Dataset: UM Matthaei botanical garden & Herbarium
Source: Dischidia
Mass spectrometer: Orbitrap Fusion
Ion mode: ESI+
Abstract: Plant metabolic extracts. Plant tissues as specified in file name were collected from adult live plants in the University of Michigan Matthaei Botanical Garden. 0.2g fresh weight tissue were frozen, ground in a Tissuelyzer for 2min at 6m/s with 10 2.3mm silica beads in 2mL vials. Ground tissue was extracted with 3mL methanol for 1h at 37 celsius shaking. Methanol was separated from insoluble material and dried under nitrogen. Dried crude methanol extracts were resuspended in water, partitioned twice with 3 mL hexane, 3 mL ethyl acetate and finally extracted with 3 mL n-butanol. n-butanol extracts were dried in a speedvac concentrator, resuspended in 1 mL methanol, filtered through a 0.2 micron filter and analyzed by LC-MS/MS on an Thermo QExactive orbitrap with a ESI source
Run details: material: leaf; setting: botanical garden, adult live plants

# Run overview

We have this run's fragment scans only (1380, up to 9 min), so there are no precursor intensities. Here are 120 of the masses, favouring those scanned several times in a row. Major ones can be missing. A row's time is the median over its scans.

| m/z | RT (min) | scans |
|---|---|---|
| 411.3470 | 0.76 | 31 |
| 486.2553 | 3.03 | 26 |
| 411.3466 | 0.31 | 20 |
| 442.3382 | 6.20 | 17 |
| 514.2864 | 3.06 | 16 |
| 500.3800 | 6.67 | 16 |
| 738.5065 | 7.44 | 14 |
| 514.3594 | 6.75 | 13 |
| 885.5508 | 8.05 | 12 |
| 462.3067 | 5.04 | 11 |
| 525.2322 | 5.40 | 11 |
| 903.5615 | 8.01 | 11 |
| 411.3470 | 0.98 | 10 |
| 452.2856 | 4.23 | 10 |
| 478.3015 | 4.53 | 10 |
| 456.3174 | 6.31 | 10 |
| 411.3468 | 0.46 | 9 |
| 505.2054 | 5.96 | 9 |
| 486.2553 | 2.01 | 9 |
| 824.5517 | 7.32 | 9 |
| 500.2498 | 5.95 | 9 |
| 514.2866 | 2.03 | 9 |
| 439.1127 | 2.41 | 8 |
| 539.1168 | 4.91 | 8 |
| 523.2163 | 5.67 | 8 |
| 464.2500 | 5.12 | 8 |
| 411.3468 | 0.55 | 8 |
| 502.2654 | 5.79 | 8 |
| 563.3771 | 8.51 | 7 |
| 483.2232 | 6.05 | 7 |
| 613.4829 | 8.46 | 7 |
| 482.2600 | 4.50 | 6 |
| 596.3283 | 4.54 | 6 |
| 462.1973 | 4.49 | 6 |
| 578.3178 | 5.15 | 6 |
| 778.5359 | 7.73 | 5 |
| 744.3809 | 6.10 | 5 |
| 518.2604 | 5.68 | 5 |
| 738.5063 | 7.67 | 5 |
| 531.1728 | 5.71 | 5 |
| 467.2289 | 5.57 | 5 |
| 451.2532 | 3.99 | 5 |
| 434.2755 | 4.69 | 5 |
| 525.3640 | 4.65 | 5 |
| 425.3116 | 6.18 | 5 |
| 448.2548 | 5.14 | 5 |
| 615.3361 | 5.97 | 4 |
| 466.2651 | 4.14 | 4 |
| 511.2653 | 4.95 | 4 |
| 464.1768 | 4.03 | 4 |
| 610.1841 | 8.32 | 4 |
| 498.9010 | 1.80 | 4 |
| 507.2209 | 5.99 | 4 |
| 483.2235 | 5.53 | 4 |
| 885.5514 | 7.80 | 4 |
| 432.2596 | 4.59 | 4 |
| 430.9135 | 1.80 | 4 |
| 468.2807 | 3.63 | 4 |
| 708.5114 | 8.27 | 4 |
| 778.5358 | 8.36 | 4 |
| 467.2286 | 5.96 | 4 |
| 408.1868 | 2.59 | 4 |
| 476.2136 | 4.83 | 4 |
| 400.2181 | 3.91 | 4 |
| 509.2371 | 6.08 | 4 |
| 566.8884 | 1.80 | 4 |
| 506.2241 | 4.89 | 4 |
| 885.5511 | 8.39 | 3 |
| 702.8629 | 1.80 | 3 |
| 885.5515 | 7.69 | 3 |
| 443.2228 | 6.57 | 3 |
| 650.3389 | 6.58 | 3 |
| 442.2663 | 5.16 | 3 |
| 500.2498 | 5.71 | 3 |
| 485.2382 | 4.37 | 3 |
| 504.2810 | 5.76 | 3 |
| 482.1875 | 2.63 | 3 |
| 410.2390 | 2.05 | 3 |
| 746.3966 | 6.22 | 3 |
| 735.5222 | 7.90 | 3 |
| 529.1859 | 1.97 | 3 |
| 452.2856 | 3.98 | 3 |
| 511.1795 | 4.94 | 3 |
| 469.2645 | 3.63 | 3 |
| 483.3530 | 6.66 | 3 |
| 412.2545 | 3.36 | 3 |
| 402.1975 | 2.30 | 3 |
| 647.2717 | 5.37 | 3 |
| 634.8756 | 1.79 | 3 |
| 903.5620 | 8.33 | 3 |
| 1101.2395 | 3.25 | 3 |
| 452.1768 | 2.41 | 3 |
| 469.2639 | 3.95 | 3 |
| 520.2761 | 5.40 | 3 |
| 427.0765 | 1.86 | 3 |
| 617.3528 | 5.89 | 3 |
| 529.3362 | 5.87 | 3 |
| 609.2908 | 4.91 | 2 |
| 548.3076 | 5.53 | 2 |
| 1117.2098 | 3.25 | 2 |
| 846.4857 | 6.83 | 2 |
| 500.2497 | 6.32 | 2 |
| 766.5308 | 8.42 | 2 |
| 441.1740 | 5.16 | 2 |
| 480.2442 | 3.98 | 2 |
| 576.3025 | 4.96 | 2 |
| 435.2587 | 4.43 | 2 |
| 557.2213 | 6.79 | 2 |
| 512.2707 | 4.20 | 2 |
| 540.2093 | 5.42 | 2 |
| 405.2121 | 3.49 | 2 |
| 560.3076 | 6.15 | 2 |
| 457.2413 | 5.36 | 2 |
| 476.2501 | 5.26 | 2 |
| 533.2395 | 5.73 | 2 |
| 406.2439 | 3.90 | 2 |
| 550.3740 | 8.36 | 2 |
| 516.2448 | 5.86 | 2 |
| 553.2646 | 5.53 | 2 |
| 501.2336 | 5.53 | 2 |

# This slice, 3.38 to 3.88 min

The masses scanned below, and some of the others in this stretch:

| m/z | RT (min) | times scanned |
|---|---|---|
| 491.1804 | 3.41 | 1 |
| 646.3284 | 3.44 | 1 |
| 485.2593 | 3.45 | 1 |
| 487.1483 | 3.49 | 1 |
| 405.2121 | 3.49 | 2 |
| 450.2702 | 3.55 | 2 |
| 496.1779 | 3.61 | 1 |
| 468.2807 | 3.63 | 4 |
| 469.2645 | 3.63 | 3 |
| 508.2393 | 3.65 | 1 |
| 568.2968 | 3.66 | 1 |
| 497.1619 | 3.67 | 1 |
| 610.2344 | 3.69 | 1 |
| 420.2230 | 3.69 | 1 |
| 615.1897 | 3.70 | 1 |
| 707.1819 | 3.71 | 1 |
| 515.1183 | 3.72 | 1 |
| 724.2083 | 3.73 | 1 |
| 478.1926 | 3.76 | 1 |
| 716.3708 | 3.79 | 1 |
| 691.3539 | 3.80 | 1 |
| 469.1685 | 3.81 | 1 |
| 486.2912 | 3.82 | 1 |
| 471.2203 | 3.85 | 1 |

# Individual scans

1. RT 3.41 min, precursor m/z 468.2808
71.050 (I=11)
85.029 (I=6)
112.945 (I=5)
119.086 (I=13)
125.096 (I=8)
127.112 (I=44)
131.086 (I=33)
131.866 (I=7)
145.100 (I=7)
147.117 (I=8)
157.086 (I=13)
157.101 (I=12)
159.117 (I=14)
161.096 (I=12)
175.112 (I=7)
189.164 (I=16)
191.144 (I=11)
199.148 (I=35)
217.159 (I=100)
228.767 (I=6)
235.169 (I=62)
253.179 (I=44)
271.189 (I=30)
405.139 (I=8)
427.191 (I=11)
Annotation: [M+NH4]+ of C21H38O10; probably Atractyloside B, CC(C)(OC1OC(CO)C(O)C(O)C1O)C1CCC(O)(CO)C2CC(O)C(C)(O)C2C1 or a near isomer. Estimated probability 0.80. Class: Prenol lipids.
Candidates for C21H38O10 [M+NH4]+, with the chance of each:
Atractyloside B, CC(C)(OC1OC(CO)C(O)C(O)C1O)C1CCC(O)(CO)C2CC(O)C(C)(O)C2C1 (0.16)
something else (0.84)
Peaks:
253.179: C15H25O3+
235.169: C15H23O2+
217.159: C15H21O+
199.148: C15H19+
191.144: C13H19O+
189.164: C14H21+
175.112: C12H15O+
161.096: C11H13O+
159.117: C12H15+
157.101: C12H13+
157.086: C8H13O3+
147.117: C11H15+
131.086: C10H11+
127.112: C8H15O+
125.096: C8H13O+
119.086: C9H11+
85.029: C4H5O2+
71.050: C4H7O+

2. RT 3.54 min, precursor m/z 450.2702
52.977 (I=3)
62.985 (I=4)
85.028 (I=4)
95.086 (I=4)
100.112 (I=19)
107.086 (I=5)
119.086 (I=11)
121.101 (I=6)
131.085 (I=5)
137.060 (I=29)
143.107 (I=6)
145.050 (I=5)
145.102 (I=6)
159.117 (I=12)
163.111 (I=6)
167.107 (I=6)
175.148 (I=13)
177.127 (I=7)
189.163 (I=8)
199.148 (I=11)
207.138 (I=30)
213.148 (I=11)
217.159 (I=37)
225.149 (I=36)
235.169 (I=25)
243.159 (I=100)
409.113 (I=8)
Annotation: Ion formula probably C21H40NO9+. Estimated probability 0.60. Class: Prenol lipids.
Candidates for C21H36O9 [M+NH4]+, with the chance of each:
CC(C)(O)C1CC2C(C)(CCC(O)C2(C)OC2OC(CO)C(O)C(O)C2O)CC1=O (0.14)
C=C1CCC(O)C2(CO)CCC(C(C)(C)O)C(OC3OC(CO)C(O)C(O)C3O)C12 (0.03)
CC(CO)C1C2COC1C(O)C1(C)C(COC3OC(CO)C(O)C(O)C3O)CCC21 (0.03)
something else (0.80)
Peaks:
243.159: C13H23O4+
235.169: C15H23O2+
225.149: C13H21O3+
217.159: C15H21O+
213.148: C12H21O3+
207.138: C13H19O2+
199.148: C15H19+
189.163: C14H21+
177.127: C12H17O+
175.148: C13H19+
167.107: C10H15O2+
163.111: C11H15O+
159.117: C12H15+
145.102: C11H13+
145.050: C6H9O4+
143.107: C8H15O2+
137.060: C8H9O2+
131.085: C10H11+
121.101: C9H13+
119.086: C9H11+
107.086: C8H11+
95.086: C7H11+

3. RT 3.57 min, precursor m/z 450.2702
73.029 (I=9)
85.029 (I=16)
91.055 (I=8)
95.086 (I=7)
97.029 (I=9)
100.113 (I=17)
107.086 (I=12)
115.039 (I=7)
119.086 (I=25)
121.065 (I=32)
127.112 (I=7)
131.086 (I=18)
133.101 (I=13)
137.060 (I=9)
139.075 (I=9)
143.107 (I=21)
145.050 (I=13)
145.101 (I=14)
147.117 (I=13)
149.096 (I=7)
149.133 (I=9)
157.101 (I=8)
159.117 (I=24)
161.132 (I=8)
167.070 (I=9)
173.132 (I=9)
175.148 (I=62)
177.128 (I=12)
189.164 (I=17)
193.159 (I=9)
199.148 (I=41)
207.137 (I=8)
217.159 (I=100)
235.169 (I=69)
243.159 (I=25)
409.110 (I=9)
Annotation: Likely formula C21H36O9 ([M+NH4]+, ion C21H40NO9+). Estimated probability 0.99.
Candidates for C21H36O9 [M+NH4]+, with the chance of each:
CC1C(=O)CC2C1CC(C(C)(C)OC1OC(CO)C(O)C(O)C1O)CCC2(O)CO (0.19)
C=C(C)C1(O)CC2C(C)(CCC(O)C2(C)OC2OC(CO)C(O)C(O)C2O)CC1O (0.03)
something else (0.78)
Peaks:
243.159: C13H23O4+
235.169: C15H23O2+
217.159: C15H21O+
199.148: C15H19+
193.159: C13H21O+
189.164: C14H21+
177.128: C12H17O+
175.148: C13H19+
173.132: C13H17+
167.070: C9H11O3+
161.132: C12H17+
159.117: C12H15+
157.101: C12H13+
149.133: C11H17+
149.096: C10H13O+
147.117: C11H15+
145.101: C11H13+
145.050: C6H9O4+
143.107: C8H15O2+
139.075: C8H11O2+
137.060: C8H9O2+
133.101: C10H13+
131.086: C10H11+
127.112: C8H15O+
121.065: C8H9O+
119.086: C9H11+
115.039: C5H7O3+
107.086: C8H11+
97.029: C5H5O2+
95.086: C7H11+
91.055: C7H7+
85.029: C4H5O2+
73.029: C3H5O2+

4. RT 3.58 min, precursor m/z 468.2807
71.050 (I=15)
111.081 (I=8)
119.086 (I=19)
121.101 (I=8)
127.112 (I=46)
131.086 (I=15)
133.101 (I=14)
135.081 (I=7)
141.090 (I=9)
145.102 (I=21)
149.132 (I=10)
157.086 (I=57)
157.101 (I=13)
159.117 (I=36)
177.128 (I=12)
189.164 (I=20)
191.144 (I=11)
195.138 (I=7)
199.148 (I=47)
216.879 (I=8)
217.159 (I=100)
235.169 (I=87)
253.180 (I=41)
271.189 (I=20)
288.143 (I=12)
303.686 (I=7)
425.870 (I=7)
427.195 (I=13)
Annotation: [M+NH4]+ of C21H38O10; probably Atractyloside B, CC(C)(OC1OC(CO)C(O)C(O)C1O)C1CCC(O)(CO)C2CC(O)C(C)(O)C2C1 or a near isomer. Estimated probability 0.79. Class: Prenol lipids.
Candidates for C21H38O10 [M+NH4]+, with the chance of each:
Atractyloside B, CC(C)(OC1OC(CO)C(O)C(O)C1O)C1CCC(O)(CO)C2CC(O)C(C)(O)C2C1 (0.16)
something else (0.84)
Peaks:
253.180: C15H25O3+
235.169: C15H23O2+
217.159: C15H21O+
199.148: C15H19+
195.138: C12H19O2+
191.144: C13H19O+
189.164: C14H21+
177.128: C12H17O+
159.117: C12H15+
157.101: C12H13+
157.086: C8H13O3+
149.132: C11H17+
145.102: C11H13+
141.090: C8H13O2+
135.081: C9H11O+
133.101: C10H13+
131.086: C10H11+
127.112: C8H15O+
121.101: C9H13+
119.086: C9H11+
111.081: C7H11O+
71.050: C4H7O+

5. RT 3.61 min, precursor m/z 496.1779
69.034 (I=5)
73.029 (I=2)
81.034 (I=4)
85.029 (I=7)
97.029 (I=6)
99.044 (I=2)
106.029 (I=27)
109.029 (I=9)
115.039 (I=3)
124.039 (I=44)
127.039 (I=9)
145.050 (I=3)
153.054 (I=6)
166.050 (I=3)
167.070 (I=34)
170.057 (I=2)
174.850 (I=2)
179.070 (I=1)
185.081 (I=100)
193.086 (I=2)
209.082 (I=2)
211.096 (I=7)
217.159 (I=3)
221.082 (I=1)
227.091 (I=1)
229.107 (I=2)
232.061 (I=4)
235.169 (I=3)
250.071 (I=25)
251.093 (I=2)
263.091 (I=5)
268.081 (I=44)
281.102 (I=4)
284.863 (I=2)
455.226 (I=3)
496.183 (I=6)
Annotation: Likely formula C23H29NO11 ([M+H]+, ion C23H30NO11+). Estimated probability 0.91.
Candidates for C23H29NO11 [M+H]+, with the chance of each:
COc1cc(CC(O)CO)cc(OC)c1OC1OC(COC(=O)c2cccnc2)C(O)C(O)C1O (in silico) (0.13)
something else (0.87)
Peaks:
496.183: C23H30NO11+ precursor
281.102: C14H17O6+
268.081: C12H14NO6+
263.091: C14H15O5+
250.071: C12H12NO5+
232.061: C12H10NO4+
211.096: C11H15O4+
185.081: C9H13O4+
167.070: C9H11O3+
153.054: C8H9O3+
127.039: C6H7O3+
124.039: C6H6NO2+
109.029: C6H5O2+
106.029: C6H4NO+
97.029: C5H5O2+
85.029: C4H5O2+
81.034: C5H5O+
69.034: C4H5O+

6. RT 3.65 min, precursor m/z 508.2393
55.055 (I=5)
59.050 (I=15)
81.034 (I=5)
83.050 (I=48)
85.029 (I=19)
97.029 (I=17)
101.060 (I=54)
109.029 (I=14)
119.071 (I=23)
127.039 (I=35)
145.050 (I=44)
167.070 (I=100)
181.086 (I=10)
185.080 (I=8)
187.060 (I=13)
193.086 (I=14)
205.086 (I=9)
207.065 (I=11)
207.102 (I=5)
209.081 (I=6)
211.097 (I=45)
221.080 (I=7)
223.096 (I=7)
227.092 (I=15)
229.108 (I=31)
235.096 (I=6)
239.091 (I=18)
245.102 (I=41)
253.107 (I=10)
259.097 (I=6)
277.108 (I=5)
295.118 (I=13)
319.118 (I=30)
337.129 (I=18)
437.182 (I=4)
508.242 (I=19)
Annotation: Ion formula probably C22H38NO12+. Estimated probability 0.60.
Peaks:
508.242: C22H38NO12+ precursor
437.182: C22H29O9+
277.108: C15H17O5+
259.097: C15H15O4+
253.107: C13H17O5+
245.102: C11H17O6+
239.091: C12H15O5+
235.096: C13H15O4+
229.108: C11H17O5+
227.092: C11H15O5+
223.096: C12H15O4+
221.080: C12H13O4+
211.097: C11H15O4+
209.081: C11H13O4+
207.102: C12H15O3+
207.065: C11H11O4+
205.086: C12H13O3+
193.086: C11H13O3+
187.060: C8H11O5+
185.080: C9H13O4+
181.086: C10H13O3+
167.070: C9H11O3+
145.050: C6H9O4+
127.039: C6H7O3+
119.071: C5H11O3+
109.029: C6H5O2+
101.060: C5H9O2+
97.029: C5H5O2+
85.029: C4H5O2+
83.050: C5H7O+
81.034: C5H5O+
59.050: C3H7O+
55.055: C4H7+

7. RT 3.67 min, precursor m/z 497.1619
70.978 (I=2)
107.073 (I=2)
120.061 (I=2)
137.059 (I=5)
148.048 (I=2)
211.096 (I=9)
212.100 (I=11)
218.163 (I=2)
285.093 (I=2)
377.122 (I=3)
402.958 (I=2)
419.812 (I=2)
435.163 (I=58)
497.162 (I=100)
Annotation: Likely formula C21H30O12 ([M+Na]+, ion C21H30NaO12+). Estimated probability 0.89. Class: Fatty Acyls. This scan alone may not settle the call.
Candidates for C21H30O12 [M+Na]+, with the chance of each:
COc1cc(C=CCOC2OC(COC3OCC(O)(CO)C3O)C(O)C(O)C2O)ccc1O (0.11)
something else (0.89)
Peaks:
497.162: C21H30NaO12+ precursor
435.163: C20H28NaO9+ (loss of CH2O3)
211.096: C11H15O4+
137.059: C8H9O2+

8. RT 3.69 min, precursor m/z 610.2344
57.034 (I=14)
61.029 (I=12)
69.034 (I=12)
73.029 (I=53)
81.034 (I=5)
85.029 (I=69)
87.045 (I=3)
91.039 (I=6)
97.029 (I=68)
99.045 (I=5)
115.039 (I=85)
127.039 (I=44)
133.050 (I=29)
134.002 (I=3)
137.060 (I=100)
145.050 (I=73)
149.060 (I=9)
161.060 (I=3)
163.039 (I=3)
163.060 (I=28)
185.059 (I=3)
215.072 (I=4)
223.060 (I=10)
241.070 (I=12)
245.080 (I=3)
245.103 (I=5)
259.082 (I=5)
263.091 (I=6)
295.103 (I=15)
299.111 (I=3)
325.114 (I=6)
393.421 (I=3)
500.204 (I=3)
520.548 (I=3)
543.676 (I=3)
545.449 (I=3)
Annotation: Likely formula C25H36O16 ([M+NH4]+, ion C25H40NO16+). Estimated probability 0.99.
Peaks:
325.114: C12H21O10+
295.103: C11H19O9+
263.091: C14H15O5+
259.082: C11H15O7+
245.103: C11H17O6+
241.070: C11H13O6+
223.060: C11H11O5+
163.060: C6H11O5+
149.060: C9H9O2+
145.050: C6H9O4+
137.060: C8H9O2+
133.050: C5H9O4+
127.039: C6H7O3+
115.039: C5H7O3+
99.045: C5H7O2+
97.029: C5H5O2+
91.039: C3H7O3+
85.029: C4H5O2+
81.034: C5H5O+
73.029: C3H5O2+
69.034: C4H5O+
61.029: C2H5O2+
57.034: C3H5O+

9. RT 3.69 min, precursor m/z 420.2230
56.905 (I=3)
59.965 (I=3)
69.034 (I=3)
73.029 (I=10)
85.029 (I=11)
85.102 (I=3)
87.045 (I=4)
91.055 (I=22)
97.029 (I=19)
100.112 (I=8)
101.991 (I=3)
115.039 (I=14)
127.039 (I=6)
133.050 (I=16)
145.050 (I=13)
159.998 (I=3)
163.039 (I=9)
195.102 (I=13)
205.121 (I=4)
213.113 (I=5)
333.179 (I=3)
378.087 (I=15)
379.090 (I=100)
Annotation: Ion formula probably C19H34NO9+. Some main peaks are unassigned, so the spectrum may be mixed.

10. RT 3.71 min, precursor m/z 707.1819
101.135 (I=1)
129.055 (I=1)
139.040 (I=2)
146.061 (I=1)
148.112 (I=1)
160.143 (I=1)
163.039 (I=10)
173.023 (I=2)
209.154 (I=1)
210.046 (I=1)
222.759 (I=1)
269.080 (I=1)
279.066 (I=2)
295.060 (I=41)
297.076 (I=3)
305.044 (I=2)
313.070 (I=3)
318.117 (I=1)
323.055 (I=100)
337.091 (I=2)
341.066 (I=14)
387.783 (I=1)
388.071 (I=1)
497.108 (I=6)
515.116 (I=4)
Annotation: Likely formula C32H34O18 ([M+H]+, ion C32H35O18+). Estimated probability 0.96.
Candidates for C32H34O18 [M+H]+, with the chance of each:
O=C(C=Cc1ccc(O)c2c1C(C(=O)OC1CC(O)(C(=O)O)CC(O)C1O)C(c1ccc(O)c(O)c1)O2)OC1CC(O)(C(=O)O)CC(O)C1O (0.08)
O=C(C=Cc1cc(O)c2c(c1)C(c1ccc(O)c(O)c1)C(C(=O)OC1CC(O)(C(=O)O)CC(O)C1O)O2)OC1CC(O)(C(=O)O)CC(O)C1O (0.05)
O=C(C=Cc1cc(O)c2c(c1)C(C(=O)OC1CC(O)(C(=O)O)CC(O)C1O)C(c1ccc(O)c(O)c1)O2)OC1CC(O)(C(=O)O)CC(O)C1O (0.04)
something else (0.83)
Peaks:
497.108: C25H21O11+
341.066: C18H13O7+
323.055: C18H11O6+
295.060: C17H11O5+
163.039: C9H7O3+

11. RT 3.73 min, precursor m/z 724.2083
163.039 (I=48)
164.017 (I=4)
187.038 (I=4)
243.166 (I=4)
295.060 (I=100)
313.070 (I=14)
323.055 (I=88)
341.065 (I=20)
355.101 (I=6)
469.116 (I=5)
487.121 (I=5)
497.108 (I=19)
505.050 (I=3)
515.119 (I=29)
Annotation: Appears at about the same time as scan 10, and the two masses fit one molecule, C32H34O18, as [M+H]+ there and [M+NH4]+ here. That would make the ion C32H38NO18+.
Candidates for C32H34O18 [M+NH4]+, with the chance of each:
O=C(OC1CC(O)(C(=O)O)CC(O)C1O)C1=Cc2cc(O)c(O)cc2C(c2ccc(O)c(O)c2)C1C(=O)OC1CC(O)(C(=O)O)CC(O)C1O (0.23)
O=C(C=Cc1ccc(O)c2c1C(C(=O)OC1CC(O)(C(=O)O)CC(O)C1O)C(c1ccc(O)c(O)c1)O2)OC1CC(O)(C(=O)O)CC(O)C1O (0.13)
O=C(C=Cc1cc(O)c2c(c1)C(C(=O)OC1CC(O)(C(=O)O)CC(O)C1O)C(c1ccc(O)c(O)c1)O2)OC1CC(O)(C(=O)O)CC(O)C1O (0.12)
O=C(C=Cc1cc(O)c(O)cc1-c1cc(O)c(O)cc1C=CC(=O)OC1CC(O)(C(=O)O)CC(O)C1O)OC1CC(O)(C(=O)O)CC(O)C1O (0.06)
something else (0.46)
Peaks:
515.119: C25H23O12+
497.108: C25H21O11+
355.101: C16H19O9+
341.065: C18H13O7+
323.055: C18H11O6+
313.070: C17H13O6+
295.060: C17H11O5+
187.038: C11H7O3+
163.039: C9H7O3+

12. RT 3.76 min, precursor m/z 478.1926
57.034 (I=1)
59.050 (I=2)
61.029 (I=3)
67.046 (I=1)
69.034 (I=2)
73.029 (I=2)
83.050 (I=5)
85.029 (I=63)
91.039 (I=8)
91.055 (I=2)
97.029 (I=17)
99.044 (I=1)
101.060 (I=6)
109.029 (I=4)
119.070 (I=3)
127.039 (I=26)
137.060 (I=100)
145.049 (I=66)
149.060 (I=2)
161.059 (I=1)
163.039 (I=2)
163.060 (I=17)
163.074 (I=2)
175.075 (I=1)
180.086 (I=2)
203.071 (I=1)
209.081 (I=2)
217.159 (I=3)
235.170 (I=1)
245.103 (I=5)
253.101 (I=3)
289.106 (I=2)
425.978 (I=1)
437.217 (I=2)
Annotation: Level 3: related to the [M+NH4]+ ion of Orcinol gentiobioside, Cc1cc(O)cc(OC2OC(COC3OC(CO)C(O)C(O)C3O)C(O)C(O)C2O)c1, with +C (+12.0000 Da). Likely C20H28O12, observed as [M+NH4]+. The formula is firmer than the structure.
Peaks:
203.071: C12H11O3+
163.060: C6H11O5+
161.059: C10H9O2+
149.060: C9H9O2+
145.049: C6H9O4+
137.060: C8H9O2+
127.039: C6H7O3+
109.029: C6H5O2+
97.029: C5H5O2+
85.029: C4H5O2+
73.029: C3H5O2+
69.034: C4H5O+
61.029: C2H5O2+
57.034: C3H5O+

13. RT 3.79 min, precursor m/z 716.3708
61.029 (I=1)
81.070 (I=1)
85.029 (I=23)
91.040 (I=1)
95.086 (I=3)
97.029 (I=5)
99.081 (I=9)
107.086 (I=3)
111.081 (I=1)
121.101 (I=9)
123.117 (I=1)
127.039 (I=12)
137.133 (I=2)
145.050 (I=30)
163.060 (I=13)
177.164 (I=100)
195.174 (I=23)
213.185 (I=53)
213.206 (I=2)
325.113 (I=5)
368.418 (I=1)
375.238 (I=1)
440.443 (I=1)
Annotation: Likely formula C31H54O17 ([M+NH4]+, ion C31H58NO17+). Estimated probability 0.99.
Peaks:
325.113: C12H21O10+
213.185: C13H25O2+
195.174: C13H23O+
177.164: C13H21+
163.060: C6H11O5+
145.050: C6H9O4+
127.039: C6H7O3+
121.101: C9H13+
99.081: C6H11O+
97.029: C5H5O2+
85.029: C4H5O2+

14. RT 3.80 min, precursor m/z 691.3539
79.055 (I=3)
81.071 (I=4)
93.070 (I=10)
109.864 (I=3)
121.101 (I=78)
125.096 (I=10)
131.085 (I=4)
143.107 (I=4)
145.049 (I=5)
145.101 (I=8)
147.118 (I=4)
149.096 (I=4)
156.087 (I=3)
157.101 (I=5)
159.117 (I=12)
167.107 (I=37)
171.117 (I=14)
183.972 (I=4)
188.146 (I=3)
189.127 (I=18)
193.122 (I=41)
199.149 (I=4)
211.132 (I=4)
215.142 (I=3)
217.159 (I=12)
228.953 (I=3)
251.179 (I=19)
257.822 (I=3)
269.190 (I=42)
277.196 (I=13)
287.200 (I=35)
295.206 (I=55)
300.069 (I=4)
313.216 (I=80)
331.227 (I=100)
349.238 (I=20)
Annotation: Ion formula probably C33H55O15+. Estimated probability 0.84.
Peaks:
349.238: C21H33O4+
331.227: C21H31O3+
313.216: C21H29O2+
295.206: C21H27O+
287.200: C19H27O2+
277.196: C21H25+
269.190: C19H25O+
251.179: C19H23+
217.159: C15H21O+
211.132: C12H19O3+
193.122: C12H17O2+
189.127: C13H17O+
171.117: C13H15+
167.107: C10H15O2+
159.117: C12H15+
157.101: C12H13+
147.118: C11H15+
145.101: C11H13+
145.049: C6H9O4+
143.107: C8H15O2+
125.096: C8H13O+
121.101: C9H13+
93.070: C7H9+

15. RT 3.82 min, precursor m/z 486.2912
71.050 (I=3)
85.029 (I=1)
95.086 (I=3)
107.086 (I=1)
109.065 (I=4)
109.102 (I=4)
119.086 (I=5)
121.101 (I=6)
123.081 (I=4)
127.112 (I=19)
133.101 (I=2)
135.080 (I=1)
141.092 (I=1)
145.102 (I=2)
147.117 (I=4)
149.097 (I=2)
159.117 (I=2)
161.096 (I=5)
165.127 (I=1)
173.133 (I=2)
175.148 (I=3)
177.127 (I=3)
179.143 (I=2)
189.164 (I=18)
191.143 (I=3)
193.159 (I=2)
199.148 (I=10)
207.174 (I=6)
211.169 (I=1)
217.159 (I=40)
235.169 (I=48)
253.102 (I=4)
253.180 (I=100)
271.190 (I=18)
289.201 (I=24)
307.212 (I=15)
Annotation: The ion is C21H44NO11+. Estimated probability 0.99.
Peaks:
307.212: C15H31O6+
289.201: C15H29O5+
253.180: C15H25O3+
235.169: C15H23O2+
217.159: C15H21O+
207.174: C14H23O+
199.148: C15H19+
189.164: C14H21+
161.096: C11H13O+
147.117: C11H15+
127.112: C8H15O+
123.081: C8H11O+
121.101: C9H13+
119.086: C9H11+
109.102: C8H13+
109.065: C7H9O+

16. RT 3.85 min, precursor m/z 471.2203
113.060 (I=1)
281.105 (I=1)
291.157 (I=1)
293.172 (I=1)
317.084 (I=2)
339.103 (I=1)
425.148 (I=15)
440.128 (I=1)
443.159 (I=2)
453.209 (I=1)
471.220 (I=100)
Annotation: Ion formula probably C21H36NaO10+. This scan alone may not settle the call.

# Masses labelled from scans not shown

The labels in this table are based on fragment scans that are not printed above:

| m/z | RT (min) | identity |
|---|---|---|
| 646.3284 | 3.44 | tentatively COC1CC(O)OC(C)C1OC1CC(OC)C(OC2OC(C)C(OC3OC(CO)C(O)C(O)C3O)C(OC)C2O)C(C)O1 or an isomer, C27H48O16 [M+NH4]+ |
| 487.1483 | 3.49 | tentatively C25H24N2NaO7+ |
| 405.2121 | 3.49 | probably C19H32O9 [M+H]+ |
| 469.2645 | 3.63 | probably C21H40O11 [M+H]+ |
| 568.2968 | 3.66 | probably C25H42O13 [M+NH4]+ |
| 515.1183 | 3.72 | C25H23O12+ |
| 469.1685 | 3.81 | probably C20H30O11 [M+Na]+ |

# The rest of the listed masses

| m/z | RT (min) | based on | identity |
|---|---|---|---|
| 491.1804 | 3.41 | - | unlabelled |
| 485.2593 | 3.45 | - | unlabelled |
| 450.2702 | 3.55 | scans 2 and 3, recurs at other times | probably C21H36O9 [M+NH4]+ (perhaps background, or a peak's tail) |
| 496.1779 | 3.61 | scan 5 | probably C23H29NO11 [M+H]+ |
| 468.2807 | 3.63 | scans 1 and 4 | likely Atractyloside B or an isomer, C21H38O10 [M+NH4]+ |
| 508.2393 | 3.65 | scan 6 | tentatively C22H38NO12+ |
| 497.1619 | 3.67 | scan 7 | probably C21H30O12 [M+Na]+ |
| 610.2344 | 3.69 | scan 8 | probably C25H36O16 [M+NH4]+ |
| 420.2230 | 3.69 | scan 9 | tentatively C19H34NO9+ (the spectrum may be mixed) |
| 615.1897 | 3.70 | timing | probably [M+Na]+ of the molecule that gives 610.2344 (C25H36O16) |
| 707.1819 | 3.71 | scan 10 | probably C32H34O18 [M+H]+ |
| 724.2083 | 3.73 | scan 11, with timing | probably [M+NH4]+ of the molecule that gives 707.1819 (C32H34O18) |
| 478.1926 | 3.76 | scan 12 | probably C20H28O12 [M+NH4]+ |
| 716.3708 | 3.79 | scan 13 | probably C31H54O17 [M+NH4]+ |
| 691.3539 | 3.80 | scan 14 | tentatively C33H55O15+ |
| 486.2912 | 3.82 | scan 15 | C21H44NO11+ |
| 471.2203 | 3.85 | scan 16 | tentatively C21H36NaO10+ |

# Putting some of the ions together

- At 3.69 min, 2 masses probably come from one molecule, C25H36O16: 610.2344 [M+NH4]+ and 615.1897 [M+Na]+.
- At 3.71 min, 2 masses probably come from one molecule, C32H34O18: 707.1819 [M+H]+ and 724.2083 [M+NH4]+.